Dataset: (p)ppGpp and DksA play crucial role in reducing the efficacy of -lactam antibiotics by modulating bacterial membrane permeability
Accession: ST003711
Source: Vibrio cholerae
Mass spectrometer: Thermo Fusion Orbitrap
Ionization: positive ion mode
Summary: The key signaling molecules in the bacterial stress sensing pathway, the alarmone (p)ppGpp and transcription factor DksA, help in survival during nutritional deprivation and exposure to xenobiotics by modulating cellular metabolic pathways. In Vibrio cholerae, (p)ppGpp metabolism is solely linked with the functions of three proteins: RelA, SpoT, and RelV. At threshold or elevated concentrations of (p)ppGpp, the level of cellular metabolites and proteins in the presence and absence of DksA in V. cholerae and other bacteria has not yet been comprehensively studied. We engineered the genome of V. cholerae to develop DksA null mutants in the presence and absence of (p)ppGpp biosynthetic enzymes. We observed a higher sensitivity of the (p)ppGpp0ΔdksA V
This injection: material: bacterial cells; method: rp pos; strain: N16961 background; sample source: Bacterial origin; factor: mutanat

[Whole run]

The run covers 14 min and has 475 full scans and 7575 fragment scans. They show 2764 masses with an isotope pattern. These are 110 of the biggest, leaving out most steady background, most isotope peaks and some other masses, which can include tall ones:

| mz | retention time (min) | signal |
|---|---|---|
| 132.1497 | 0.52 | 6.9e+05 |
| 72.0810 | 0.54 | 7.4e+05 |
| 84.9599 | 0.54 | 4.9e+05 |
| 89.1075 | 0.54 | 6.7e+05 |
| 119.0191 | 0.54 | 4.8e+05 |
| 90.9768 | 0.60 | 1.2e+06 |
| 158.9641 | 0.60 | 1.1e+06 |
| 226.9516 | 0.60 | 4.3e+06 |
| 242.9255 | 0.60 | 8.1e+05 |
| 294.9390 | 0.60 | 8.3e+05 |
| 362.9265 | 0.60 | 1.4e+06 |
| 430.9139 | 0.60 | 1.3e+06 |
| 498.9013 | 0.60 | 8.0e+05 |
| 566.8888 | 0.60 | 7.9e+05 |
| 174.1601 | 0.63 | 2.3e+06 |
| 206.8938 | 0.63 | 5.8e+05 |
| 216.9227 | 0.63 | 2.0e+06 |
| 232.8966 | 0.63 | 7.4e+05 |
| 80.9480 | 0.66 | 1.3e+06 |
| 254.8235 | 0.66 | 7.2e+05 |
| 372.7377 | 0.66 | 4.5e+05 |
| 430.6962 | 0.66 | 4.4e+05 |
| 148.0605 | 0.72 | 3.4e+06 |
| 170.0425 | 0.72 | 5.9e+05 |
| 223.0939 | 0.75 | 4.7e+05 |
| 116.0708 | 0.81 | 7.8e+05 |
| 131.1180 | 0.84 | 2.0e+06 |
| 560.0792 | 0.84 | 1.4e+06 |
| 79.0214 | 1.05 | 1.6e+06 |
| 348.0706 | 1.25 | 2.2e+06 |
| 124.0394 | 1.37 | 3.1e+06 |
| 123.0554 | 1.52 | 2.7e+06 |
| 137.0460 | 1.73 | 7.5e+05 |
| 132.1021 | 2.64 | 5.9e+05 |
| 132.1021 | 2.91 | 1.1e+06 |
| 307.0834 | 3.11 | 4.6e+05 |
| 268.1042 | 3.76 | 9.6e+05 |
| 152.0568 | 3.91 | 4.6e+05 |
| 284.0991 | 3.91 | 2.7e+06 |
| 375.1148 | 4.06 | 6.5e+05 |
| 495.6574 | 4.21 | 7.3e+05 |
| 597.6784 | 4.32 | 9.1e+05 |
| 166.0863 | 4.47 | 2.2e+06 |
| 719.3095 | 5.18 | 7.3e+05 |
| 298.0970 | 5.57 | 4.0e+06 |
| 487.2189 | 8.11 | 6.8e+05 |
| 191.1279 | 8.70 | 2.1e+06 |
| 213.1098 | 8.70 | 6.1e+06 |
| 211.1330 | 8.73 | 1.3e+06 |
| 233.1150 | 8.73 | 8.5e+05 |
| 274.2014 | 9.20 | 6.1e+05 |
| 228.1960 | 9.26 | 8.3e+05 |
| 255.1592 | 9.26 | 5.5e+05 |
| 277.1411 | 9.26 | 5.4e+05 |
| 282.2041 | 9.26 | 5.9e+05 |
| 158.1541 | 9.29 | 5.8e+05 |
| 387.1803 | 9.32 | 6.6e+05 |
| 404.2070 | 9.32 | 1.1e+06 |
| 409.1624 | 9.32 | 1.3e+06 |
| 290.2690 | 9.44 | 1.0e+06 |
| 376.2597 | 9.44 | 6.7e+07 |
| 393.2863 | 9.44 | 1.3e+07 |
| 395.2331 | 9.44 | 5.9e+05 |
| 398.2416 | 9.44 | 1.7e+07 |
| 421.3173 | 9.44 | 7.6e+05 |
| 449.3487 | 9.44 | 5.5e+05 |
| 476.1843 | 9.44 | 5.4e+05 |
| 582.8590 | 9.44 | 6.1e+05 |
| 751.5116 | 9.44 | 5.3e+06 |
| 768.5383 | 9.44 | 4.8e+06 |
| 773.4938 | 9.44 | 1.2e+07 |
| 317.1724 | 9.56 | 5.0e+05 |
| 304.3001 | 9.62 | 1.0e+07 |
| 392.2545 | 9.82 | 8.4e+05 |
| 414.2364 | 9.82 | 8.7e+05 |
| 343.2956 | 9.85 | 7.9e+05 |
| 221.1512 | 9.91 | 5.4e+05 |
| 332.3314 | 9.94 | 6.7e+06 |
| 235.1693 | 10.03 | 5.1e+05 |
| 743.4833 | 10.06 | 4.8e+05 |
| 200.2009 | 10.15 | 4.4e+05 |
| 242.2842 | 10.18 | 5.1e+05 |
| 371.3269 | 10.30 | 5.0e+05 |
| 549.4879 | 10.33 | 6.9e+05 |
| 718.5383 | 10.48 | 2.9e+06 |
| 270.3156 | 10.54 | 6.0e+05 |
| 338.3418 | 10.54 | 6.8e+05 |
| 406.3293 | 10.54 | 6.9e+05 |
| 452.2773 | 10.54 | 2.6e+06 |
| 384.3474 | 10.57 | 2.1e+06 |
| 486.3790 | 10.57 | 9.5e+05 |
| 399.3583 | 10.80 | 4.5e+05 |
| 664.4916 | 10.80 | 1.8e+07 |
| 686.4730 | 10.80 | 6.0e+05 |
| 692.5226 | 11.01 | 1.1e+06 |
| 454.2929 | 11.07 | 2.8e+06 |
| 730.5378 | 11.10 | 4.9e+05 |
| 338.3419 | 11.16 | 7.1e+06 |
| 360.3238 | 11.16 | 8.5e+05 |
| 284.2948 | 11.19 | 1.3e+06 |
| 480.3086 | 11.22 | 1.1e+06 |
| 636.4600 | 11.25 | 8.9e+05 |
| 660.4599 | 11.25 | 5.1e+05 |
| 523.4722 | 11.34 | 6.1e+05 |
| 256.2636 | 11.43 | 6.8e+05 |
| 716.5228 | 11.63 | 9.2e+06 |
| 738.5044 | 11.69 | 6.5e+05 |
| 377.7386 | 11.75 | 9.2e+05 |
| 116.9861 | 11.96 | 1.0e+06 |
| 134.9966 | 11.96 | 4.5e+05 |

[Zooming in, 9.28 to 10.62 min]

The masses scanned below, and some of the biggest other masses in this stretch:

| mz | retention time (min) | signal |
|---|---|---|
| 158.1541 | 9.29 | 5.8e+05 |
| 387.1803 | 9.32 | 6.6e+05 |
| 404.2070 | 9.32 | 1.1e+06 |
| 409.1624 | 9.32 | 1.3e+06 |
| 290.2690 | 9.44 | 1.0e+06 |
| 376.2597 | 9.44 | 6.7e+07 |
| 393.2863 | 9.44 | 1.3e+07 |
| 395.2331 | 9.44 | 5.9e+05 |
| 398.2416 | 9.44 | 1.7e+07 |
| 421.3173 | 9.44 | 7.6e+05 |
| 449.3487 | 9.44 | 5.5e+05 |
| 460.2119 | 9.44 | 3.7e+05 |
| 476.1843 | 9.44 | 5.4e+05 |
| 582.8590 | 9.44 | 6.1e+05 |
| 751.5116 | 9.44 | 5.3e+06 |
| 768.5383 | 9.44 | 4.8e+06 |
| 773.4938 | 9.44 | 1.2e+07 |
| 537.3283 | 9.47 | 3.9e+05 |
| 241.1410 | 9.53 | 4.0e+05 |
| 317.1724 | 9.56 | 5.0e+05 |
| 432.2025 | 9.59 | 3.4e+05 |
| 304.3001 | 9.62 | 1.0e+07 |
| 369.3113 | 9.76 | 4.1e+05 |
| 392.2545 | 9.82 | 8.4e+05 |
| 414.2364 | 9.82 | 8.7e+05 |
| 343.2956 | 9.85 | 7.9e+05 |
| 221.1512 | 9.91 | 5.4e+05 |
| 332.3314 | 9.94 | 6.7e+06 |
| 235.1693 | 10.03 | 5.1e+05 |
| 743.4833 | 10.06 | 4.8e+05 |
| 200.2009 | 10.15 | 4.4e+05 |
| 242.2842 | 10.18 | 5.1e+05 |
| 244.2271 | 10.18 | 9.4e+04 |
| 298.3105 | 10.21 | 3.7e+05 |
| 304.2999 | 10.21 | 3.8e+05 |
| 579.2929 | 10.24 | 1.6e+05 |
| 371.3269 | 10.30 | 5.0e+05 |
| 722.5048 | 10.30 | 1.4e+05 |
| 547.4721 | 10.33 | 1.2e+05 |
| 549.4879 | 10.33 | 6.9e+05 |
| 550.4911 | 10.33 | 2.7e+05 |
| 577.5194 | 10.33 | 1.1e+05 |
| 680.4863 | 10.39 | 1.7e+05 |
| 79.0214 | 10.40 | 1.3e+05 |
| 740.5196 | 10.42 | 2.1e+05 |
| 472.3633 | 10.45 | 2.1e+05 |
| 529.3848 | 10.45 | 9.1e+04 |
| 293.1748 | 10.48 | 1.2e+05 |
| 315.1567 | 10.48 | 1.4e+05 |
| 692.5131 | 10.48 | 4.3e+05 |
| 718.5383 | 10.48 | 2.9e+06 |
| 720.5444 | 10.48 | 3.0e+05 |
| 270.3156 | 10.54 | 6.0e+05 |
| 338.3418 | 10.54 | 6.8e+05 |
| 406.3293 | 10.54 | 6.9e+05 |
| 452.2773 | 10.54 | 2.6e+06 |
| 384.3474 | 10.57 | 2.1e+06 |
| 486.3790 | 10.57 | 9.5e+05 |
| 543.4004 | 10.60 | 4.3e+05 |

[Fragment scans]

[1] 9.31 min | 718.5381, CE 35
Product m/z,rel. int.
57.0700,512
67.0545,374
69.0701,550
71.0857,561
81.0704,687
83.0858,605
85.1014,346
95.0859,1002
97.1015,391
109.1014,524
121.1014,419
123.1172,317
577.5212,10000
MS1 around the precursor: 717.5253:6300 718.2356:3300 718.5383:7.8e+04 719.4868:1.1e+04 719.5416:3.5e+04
Level 3: PE 34:1 | C39H76NO8P | [M+H]+. Only the total of carbons and double bonds is known.
Peak assignments: 57.0700 C4H9+; 69.0701 C5H9+; 71.0857 C5H11+; 81.0704 C6H9+; 83.0858 C6H11+; 95.0859 C7H11+; 109.1014 C8H13+; 121.1014 C9H13+; 577.5212 C37H69O4+

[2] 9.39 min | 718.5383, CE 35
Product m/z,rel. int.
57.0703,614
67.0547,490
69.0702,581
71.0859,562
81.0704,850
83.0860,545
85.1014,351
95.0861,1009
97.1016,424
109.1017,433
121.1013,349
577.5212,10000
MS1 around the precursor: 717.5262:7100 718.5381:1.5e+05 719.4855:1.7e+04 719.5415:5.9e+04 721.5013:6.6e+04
Fragments are those of a phosphatidylethanolamine. Mass fits PE 34:1, C39H76NO8P, as [M+H]+. Only the total of carbons and double bonds is known.
Peak assignments: 57.0703 C4H9+; 67.0547 C5H7+; 69.0702 C5H9+; 71.0859 C5H11+; 81.0704 C6H9+; 83.0860 C6H11+; 95.0861 C7H11+; 97.1016 C7H13+; 109.1017 C8H13+; 577.5212 C37H69O4+

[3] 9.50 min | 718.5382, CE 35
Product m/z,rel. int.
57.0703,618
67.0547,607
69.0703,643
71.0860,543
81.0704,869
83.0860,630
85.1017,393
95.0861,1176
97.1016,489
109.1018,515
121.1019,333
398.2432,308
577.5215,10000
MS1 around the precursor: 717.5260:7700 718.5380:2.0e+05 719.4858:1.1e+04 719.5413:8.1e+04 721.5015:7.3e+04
Fragments are those of a phosphatidylethanolamine. Mass fits PE 34:1, C39H76NO8P, as [M+H]+.
Peak assignments: 57.0703 C4H9+; 67.0547 C5H7+; 69.0703 C5H9+; 71.0860 C5H11+; 81.0704 C6H9+; 83.0860 C6H11+; 95.0861 C7H11+; 97.1016 C7H13+; 109.1018 C8H13+; 577.5215 C37H69O4+

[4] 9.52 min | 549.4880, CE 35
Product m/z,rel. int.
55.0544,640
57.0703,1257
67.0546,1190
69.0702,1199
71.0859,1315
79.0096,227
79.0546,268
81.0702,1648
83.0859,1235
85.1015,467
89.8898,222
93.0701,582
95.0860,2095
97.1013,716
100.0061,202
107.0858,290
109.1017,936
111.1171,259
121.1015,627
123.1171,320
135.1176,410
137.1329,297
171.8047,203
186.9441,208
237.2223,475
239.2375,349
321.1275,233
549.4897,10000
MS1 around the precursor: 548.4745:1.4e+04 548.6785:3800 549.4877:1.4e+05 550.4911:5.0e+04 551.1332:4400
Composition C35H65O4+; not identified further.
Peak assignments: 55.0544 C4H7+; 57.0703 C4H9+; 67.0546 C5H7+; 69.0702 C5H9+; 71.0859 C5H11+; 79.0546 C6H7+; 81.0702 C6H9+; 83.0859 C6H11+; 85.1015 C6H13+; 93.0701 C7H9+; 95.0860 C7H11+; 97.1013 C7H13+; 107.0858 C8H11+; 109.1017 C8H13+; 111.1171 C8H15+; 121.1015 C9H13+; 123.1171 C9H15+; 135.1176 C10H15+; 137.1329 C10H17+; 237.2223 C16H29O+; 239.2375 C16H31O+; 549.4897 C35H65O4+ (precursor)

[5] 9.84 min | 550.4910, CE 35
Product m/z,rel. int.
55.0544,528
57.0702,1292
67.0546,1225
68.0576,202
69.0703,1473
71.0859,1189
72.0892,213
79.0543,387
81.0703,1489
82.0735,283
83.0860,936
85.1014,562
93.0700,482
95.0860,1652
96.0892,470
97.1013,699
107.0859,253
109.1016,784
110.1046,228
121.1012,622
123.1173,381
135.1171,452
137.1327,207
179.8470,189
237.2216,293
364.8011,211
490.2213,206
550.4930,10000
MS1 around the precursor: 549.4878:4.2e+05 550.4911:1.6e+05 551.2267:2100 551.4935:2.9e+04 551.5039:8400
Best ion formula, uncertain: C35H65O4+.

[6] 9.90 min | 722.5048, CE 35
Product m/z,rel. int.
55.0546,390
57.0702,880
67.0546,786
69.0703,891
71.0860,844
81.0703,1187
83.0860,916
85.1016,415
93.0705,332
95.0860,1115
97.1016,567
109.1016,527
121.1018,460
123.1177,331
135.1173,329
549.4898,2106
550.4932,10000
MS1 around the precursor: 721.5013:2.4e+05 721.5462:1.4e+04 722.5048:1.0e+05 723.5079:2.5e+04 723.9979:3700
Composition C38H74O10P+; not identified further. The selected precursor is its M+1 isotope peak.

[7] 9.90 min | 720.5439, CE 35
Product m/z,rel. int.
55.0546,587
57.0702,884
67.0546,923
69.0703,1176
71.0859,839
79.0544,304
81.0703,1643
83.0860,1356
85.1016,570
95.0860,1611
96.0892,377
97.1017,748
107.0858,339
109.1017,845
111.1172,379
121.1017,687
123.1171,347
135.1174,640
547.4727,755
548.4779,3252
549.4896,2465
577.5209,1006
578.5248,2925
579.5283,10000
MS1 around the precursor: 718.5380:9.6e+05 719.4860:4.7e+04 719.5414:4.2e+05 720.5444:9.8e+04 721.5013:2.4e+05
Mass differences fit C2H8NO4P to 579.5283. By mass alone: 135.1174 C10H15+, 121.1017 C9H13+, 109.1017 C8H13+, 97.1017 C7H13+, 95.0860 C7H11+, 85.1016 C6H13+, 83.0860 C6H11+, 81.0703 C6H9+, 71.0859 C5H11+, 69.0703 C5H9+, 67.0546 C5H7+, 57.0702 C4H9+, 55.0546 C4H7+. Formula: undetermined. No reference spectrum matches.

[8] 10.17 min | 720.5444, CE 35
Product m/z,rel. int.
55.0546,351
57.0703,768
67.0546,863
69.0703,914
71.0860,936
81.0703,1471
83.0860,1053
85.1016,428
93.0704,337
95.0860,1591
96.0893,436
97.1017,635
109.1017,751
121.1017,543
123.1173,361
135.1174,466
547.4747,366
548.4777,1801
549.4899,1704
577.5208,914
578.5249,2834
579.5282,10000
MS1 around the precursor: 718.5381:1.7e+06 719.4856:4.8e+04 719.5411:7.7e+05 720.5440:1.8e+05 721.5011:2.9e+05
Mass differences fit C2H8NO4P to 579.5282. By mass alone: 121.1017 C9H13+, 109.1017 C8H13+, 97.1017 C7H13+, 95.0860 C7H11+, 83.0860 C6H11+, 81.0703 C6H9+, 71.0860 C5H11+, 69.0703 C5H9+, 67.0546 C5H7+, 57.0703 C4H9+. Formula: undetermined. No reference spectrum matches.

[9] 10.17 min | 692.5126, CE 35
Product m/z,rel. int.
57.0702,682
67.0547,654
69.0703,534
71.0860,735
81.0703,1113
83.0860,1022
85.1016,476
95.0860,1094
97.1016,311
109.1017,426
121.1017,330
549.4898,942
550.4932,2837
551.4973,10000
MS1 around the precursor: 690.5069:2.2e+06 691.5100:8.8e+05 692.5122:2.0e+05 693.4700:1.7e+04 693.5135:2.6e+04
Mass differences fit C2H8NO4P to 551.4973. By mass alone: 95.0860 C7H11+, 83.0860 C6H11+, 81.0703 C6H9+, 71.0860 C5H11+, 69.0703 C5H9+, 67.0547 C5H7+, 57.0702 C4H9+. Formula: undetermined. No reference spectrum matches.

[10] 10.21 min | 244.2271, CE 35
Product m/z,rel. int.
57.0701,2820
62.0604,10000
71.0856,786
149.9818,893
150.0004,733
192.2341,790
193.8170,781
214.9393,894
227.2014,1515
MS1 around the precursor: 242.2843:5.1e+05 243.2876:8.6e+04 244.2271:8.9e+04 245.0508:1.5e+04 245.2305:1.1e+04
[M+H]+ of NAE 12:0, C14H29NO2 (rule-based lipid annotation). The spectrum gives chain length, not branching or attachment site.
Peak assignments: 57.0701 C4H9+; 62.0604 C2H8NO+; 71.0856 C5H11+; 227.2014 C14H27O2+ (loss of NH3)

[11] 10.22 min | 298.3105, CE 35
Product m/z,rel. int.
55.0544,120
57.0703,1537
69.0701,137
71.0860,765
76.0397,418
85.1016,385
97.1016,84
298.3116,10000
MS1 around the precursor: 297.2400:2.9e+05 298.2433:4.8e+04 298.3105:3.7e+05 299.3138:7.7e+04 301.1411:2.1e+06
Composition C19H40NO+; not identified further.
Peak assignments: 55.0544 C4H7+; 57.0703 C4H9+; 69.0701 C5H9+; 71.0860 C5H11+; 85.1016 C6H13+; 97.1016 C7H13+; 298.3116 C19H40NO+ (precursor)

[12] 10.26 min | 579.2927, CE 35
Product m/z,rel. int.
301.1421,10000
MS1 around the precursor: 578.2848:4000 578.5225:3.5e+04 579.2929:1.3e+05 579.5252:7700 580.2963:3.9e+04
Composition C32H44NaO8+; not identified further.
Peak assignments: 301.1421 C16H22NaO4+

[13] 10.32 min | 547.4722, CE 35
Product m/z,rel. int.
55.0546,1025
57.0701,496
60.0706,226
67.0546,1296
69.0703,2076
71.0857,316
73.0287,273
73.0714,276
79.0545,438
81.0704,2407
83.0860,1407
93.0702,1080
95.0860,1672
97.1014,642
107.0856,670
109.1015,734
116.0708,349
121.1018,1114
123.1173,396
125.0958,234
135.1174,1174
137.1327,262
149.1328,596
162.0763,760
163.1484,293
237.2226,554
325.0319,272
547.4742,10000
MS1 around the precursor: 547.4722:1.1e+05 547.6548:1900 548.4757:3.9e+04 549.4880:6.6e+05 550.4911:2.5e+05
Likely formula C35H64O5 ([M+H-H2O]+, ion C35H63O4+).
Peak assignments: 55.0546 C4H7+; 57.0701 C4H9+; 67.0546 C5H7+; 69.0703 C5H9+; 71.0857 C5H11+; 73.0287 C3H5O2+; 79.0545 C6H7+; 81.0704 C6H9+; 83.0860 C6H11+; 93.0702 C7H9+; 95.0860 C7H11+; 97.1014 C7H13+; 107.0856 C8H11+; 109.1015 C8H13+; 121.1018 C9H13+; 123.1173 C9H15+; 125.0958 C8H13O+; 135.1174 C10H15+; 137.1327 C10H17+; 149.1328 C11H17+; 163.1484 C12H19+; 237.2226 C16H29O+; 547.4742 C35H63O4+ (precursor)

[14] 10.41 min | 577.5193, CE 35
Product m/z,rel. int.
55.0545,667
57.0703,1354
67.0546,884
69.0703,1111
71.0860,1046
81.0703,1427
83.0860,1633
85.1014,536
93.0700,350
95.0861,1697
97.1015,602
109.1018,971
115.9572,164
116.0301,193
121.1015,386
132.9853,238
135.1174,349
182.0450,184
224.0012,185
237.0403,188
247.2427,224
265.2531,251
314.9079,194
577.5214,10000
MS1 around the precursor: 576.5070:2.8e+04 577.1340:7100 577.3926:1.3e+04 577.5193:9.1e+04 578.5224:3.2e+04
Composition C37H69O4+; not identified further. Likely class: Glycerolipids.
Peak assignments: 55.0545 C4H7+; 57.0703 C4H9+; 67.0546 C5H7+; 69.0703 C5H9+; 71.0860 C5H11+; 81.0703 C6H9+; 83.0860 C6H11+; 85.1014 C6H13+; 93.0700 C7H9+; 95.0861 C7H11+; 97.1015 C7H13+; 109.1018 C8H13+; 121.1015 C9H13+; 135.1174 C10H15+; 247.2427 C18H31+; 265.2531 C18H33O+; 577.5214 C37H69O4+ (precursor)

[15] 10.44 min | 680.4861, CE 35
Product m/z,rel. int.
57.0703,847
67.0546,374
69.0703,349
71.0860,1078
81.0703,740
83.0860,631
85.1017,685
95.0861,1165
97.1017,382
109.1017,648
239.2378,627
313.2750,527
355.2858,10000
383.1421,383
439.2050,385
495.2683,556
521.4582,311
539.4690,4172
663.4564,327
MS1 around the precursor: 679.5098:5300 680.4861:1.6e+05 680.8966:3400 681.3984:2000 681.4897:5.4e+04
Best ion formula, uncertain: C35H71NO9P+. Likely class: Glycerophospholipids.
Peak assignments: 57.0703 C4H9+; 71.0860 C5H11+; 81.0703 C6H9+; 83.0860 C6H11+; 85.1017 C6H13+; 95.0861 C7H11+; 109.1017 C8H13+; 239.2378 C16H31O+; 313.2750 C19H37O3+; 355.2858 C21H39O4+; 539.4690 C33H63O5+

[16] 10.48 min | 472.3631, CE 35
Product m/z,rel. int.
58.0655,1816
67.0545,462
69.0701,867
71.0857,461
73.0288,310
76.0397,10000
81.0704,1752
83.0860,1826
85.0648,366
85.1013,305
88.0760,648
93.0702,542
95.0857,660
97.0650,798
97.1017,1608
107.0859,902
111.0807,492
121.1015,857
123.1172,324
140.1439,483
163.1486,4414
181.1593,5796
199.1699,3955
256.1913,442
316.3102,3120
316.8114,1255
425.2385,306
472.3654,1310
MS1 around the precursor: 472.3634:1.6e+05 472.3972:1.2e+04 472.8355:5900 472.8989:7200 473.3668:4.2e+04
Best ion formula, uncertain: C26H50NO6+.
Peak assignments: 58.0655 C3H8N+; 67.0545 C5H7+; 69.0701 C5H9+; 71.0857 C5H11+; 76.0397 C2H6NO2+; 81.0704 C6H9+; 83.0860 C6H11+; 88.0760 C4H10NO+; 93.0702 C7H9+; 95.0857 C7H11+; 97.0650 C6H9O+; 97.1017 C7H13+; 107.0859 C8H11+; 111.0807 C7H11O+; 121.1015 C9H13+; 140.1439 C9H18N+; 163.1486 C12H19+; 181.1593 C12H21O+; 199.1699 C12H23O2+; 256.1913 C14H26NO3+; 472.3654 C26H50NO6+ (precursor)

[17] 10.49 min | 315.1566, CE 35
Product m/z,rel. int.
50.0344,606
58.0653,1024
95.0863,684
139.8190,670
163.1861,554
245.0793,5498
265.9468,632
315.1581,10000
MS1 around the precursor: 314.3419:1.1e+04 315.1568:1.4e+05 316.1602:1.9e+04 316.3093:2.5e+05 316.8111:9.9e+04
Likely formula C17H24O4 ([M+Na]+, ion C17H24NaO4+). This scan alone may not settle the call.
Peak assignments: 95.0863 C7H11+; 245.0793 C12H14NaO4+ (loss of C5H10); 315.1581 C17H24NaO4+ (precursor)

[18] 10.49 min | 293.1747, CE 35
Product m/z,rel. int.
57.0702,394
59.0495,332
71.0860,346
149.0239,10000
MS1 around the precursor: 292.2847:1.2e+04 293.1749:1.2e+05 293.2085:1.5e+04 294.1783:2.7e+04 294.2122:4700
Appears at about the same time as scan 17, and together they fit one molecule, C17H24O4, as [M+Na]+ there and [M+H]+ here. So this ion is probably C17H25O4+.
Peak assignments: 149.0239 C8H5O3+
Structure candidates for C17H24O4 [M+H]+, most likely first: monoisononyl phthalate, CC(C)CCCCCCOC(=O)c1ccccc1C(=O)O: 0.18; 2-nonoxycarbonylbenzoic acid, CCCCCCCCCOC(=O)c1ccccc1C(=O)O: 0.17; none of these: 0.65

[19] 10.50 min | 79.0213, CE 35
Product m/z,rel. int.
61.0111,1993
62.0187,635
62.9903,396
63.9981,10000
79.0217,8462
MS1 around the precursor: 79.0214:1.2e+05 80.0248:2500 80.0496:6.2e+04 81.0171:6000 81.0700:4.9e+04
[M+H]+ of C2H6OS: Dimethyl sulfoxide, C[S+](C)[O-].
Peak assignments: 61.0111 C2H5S+ (loss of H2O); 79.0217 C2H7OS+ (precursor)
Structure candidates for C2H6OS [M+H]+, most likely first: Dimethyl sulfoxide, C[S+](C)[O-]: 0.90; none of these: 0.10

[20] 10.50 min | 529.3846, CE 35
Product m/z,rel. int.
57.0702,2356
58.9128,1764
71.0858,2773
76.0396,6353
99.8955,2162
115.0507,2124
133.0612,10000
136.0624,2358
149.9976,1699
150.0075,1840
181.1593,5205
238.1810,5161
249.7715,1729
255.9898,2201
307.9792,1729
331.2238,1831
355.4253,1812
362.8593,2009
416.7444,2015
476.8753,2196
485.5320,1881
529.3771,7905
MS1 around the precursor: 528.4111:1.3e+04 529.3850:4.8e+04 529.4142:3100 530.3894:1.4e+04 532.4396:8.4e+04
By mass alone: 136.0624 C5H6N5+, 115.0507 C4H7N2O2+, 76.0396 C2H6NO2+, 71.0858 C5H11+, 57.0702 C4H9+. Commonly read as 136.0624 (protonated adenine), though other structures fit. Candidate ion formulas, none certain: C28H53N2O7+ 0.24. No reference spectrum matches.

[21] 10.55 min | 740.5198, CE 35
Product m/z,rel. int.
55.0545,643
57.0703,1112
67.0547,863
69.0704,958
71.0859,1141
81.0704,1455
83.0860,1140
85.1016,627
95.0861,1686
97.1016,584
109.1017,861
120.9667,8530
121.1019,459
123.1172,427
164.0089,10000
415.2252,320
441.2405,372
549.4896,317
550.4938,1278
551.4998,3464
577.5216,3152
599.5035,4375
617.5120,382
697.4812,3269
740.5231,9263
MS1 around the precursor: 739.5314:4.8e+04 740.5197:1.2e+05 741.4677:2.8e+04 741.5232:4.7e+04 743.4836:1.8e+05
Likely formula C39H76NO8P ([M+Na]+, ion C39H76NNaO8P+). Likely class: Glycerophospholipids.
Peak assignments: 55.0545 C4H7+; 57.0703 C4H9+; 67.0547 C5H7+; 69.0704 C5H9+; 71.0859 C5H11+; 81.0704 C6H9+; 83.0860 C6H11+; 85.1016 C6H13+; 95.0861 C7H11+; 97.1016 C7H13+; 109.1017 C8H13+; 121.1019 C9H13+; 123.1172 C9H15+; 164.0089 C2H8NNaO4P+; 577.5216 C37H69O4+; 599.5035 C37H68NaO4+; 697.4812 C37H71NaO8P+ (loss of C2H5N); 740.5231 C39H76NNaO8P+ (precursor)

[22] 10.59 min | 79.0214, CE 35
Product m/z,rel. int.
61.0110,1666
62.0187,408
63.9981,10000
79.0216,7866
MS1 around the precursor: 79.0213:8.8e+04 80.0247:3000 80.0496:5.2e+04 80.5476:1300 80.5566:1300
[M+H]+ of C2H6OS, probably Dimethyl sulfoxide, C[S+](C)[O-]. This scan alone may not settle the call.
Peak assignments: 61.0110 C2H5S+ (loss of H2O); 79.0216 C2H7OS+ (precursor)
Structure candidates for C2H6OS [M+H]+, most likely first: Dimethyl sulfoxide, C[S+](C)[O-]: 0.84; none of these: 0.16

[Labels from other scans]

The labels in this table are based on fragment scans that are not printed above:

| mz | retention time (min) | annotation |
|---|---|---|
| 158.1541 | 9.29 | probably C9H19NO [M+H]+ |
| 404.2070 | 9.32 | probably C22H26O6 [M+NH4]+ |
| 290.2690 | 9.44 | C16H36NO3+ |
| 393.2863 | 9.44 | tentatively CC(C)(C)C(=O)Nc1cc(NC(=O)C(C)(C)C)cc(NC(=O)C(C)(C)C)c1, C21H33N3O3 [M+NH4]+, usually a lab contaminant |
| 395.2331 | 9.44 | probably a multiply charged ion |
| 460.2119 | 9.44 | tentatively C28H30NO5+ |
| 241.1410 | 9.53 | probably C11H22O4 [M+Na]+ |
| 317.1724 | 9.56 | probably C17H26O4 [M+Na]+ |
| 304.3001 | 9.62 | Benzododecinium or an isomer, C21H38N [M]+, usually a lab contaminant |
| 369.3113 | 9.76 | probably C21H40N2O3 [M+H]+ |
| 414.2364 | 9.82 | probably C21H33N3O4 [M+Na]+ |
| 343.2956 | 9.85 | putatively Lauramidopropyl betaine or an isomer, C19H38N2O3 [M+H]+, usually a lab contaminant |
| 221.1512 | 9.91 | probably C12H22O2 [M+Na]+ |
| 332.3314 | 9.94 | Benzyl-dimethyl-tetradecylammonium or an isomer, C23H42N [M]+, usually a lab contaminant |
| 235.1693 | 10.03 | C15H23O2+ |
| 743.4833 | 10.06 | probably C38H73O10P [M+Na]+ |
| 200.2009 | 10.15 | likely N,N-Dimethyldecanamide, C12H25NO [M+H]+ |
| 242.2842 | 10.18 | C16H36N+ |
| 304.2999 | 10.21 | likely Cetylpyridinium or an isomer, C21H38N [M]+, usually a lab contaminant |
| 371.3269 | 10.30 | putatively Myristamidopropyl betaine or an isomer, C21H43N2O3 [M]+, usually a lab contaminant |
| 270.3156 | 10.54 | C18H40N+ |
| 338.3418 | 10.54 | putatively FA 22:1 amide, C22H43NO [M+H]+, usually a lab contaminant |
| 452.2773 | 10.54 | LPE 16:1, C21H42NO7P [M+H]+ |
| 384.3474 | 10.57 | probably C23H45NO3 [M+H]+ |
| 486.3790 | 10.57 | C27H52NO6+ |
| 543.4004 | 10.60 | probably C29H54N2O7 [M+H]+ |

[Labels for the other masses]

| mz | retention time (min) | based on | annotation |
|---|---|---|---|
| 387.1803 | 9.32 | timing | probably [M+H]+ of the molecule that gives 404.2070 (C22H26O6) |
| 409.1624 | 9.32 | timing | probably [M+Na]+ of the molecule that gives 404.2070 (C22H26O6) |
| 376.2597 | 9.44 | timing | probably [M+H]+ of the molecule that gives 393.2863 (C21H33N3O3), usually a lab contaminant |
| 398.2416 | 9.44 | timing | probably [M+Na]+ of the molecule that gives 393.2863 (C21H33N3O3), usually a lab contaminant |
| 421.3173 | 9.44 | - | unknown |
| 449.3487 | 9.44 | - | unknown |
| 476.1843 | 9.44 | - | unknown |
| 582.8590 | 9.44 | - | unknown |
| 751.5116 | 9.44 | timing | probably [2M+H]+ of the molecule that gives 393.2863 (C21H33N3O3), usually a lab contaminant |
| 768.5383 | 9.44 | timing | probably [2M+NH4]+ of the molecule that gives 393.2863 (C21H33N3O3), usually a lab contaminant |
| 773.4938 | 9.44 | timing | probably [2M+Na]+ of the molecule that gives 393.2863 (C21H33N3O3), usually a lab contaminant |
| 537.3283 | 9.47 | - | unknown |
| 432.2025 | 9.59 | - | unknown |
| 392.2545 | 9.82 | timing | probably [M+H]+ of the molecule that gives 414.2364 (C21H33N3O4) |
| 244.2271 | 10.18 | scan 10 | NAE 12:0, C14H29NO2 [M+H]+ |
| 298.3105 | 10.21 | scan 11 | C19H40NO+ |
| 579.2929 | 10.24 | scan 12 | C32H44NaO8+ |
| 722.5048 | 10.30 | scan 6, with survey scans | probably an isotope peak of 721.5013 |
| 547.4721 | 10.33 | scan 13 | probably C35H64O5 [M+H-H2O]+ |
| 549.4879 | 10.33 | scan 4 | C35H65O4+ |
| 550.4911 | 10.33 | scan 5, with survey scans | probably an isotope peak of 549.4879 |
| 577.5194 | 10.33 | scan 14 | C37H69O4+ |
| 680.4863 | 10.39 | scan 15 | tentatively C35H71NO9P+ |
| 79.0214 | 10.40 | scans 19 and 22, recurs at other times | Dimethyl sulfoxide, C2H6OS [M+H]+, usually a lab contaminant (perhaps background, or a peak's tail) |
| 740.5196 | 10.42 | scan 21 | probably C39H76NO8P [M+Na]+ |
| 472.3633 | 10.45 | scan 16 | tentatively C26H50NO6+ |
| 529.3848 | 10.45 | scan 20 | unknown |
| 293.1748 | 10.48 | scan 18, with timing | probably [M+H]+ of the molecule that gives 315.1567 (C17H24O4) |
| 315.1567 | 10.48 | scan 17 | probably C17H24O4 [M+Na]+ |
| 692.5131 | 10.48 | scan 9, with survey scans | probably an isotope peak of 690.5070 |
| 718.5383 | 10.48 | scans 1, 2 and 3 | PE 34:1, C39H76NO8P [M+H]+ |
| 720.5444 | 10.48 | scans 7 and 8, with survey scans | probably an isotope peak of 718.5383 |
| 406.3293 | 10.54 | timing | probably [M+Na]+ of the molecule that gives 384.3474 (C23H45NO3) |

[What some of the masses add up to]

- At 9.32 min, 3 masses probably come from one molecule, C22H26O6: 404.2070 [M+NH4]+, 387.1803 [M+H]+ and 409.1624 [M+Na]+.
- At 9.44 min, 6 masses probably come from one molecule, tentatively CC(C)(C)C(=O)Nc1cc(NC(=O)C(C)(C)C)cc(NC(=O)C(C)(C)C)c1 (C21H33N3O3), usually a lab contaminant: 393.2863 [M+NH4]+, 376.2597 [M+H]+, 398.2416 [M+Na]+, 751.5116 [2M+H]+, 773.4938 [2M+Na]+ and 768.5383 [2M+NH4]+.
- At 9.82 min, 2 masses probably come from one molecule, C21H33N3O4: 414.2364 [M+Na]+ and 392.2545 [M+H]+.
- At 10.48 min, 2 masses probably come from one molecule, C17H24O4: 315.1567 [M+Na]+ and 293.1748 [M+H]+.
- At 10.57 min, 2 masses probably come from one molecule, C23H45NO3: 384.3474 [M+H]+ and 406.3293 [M+Na]+.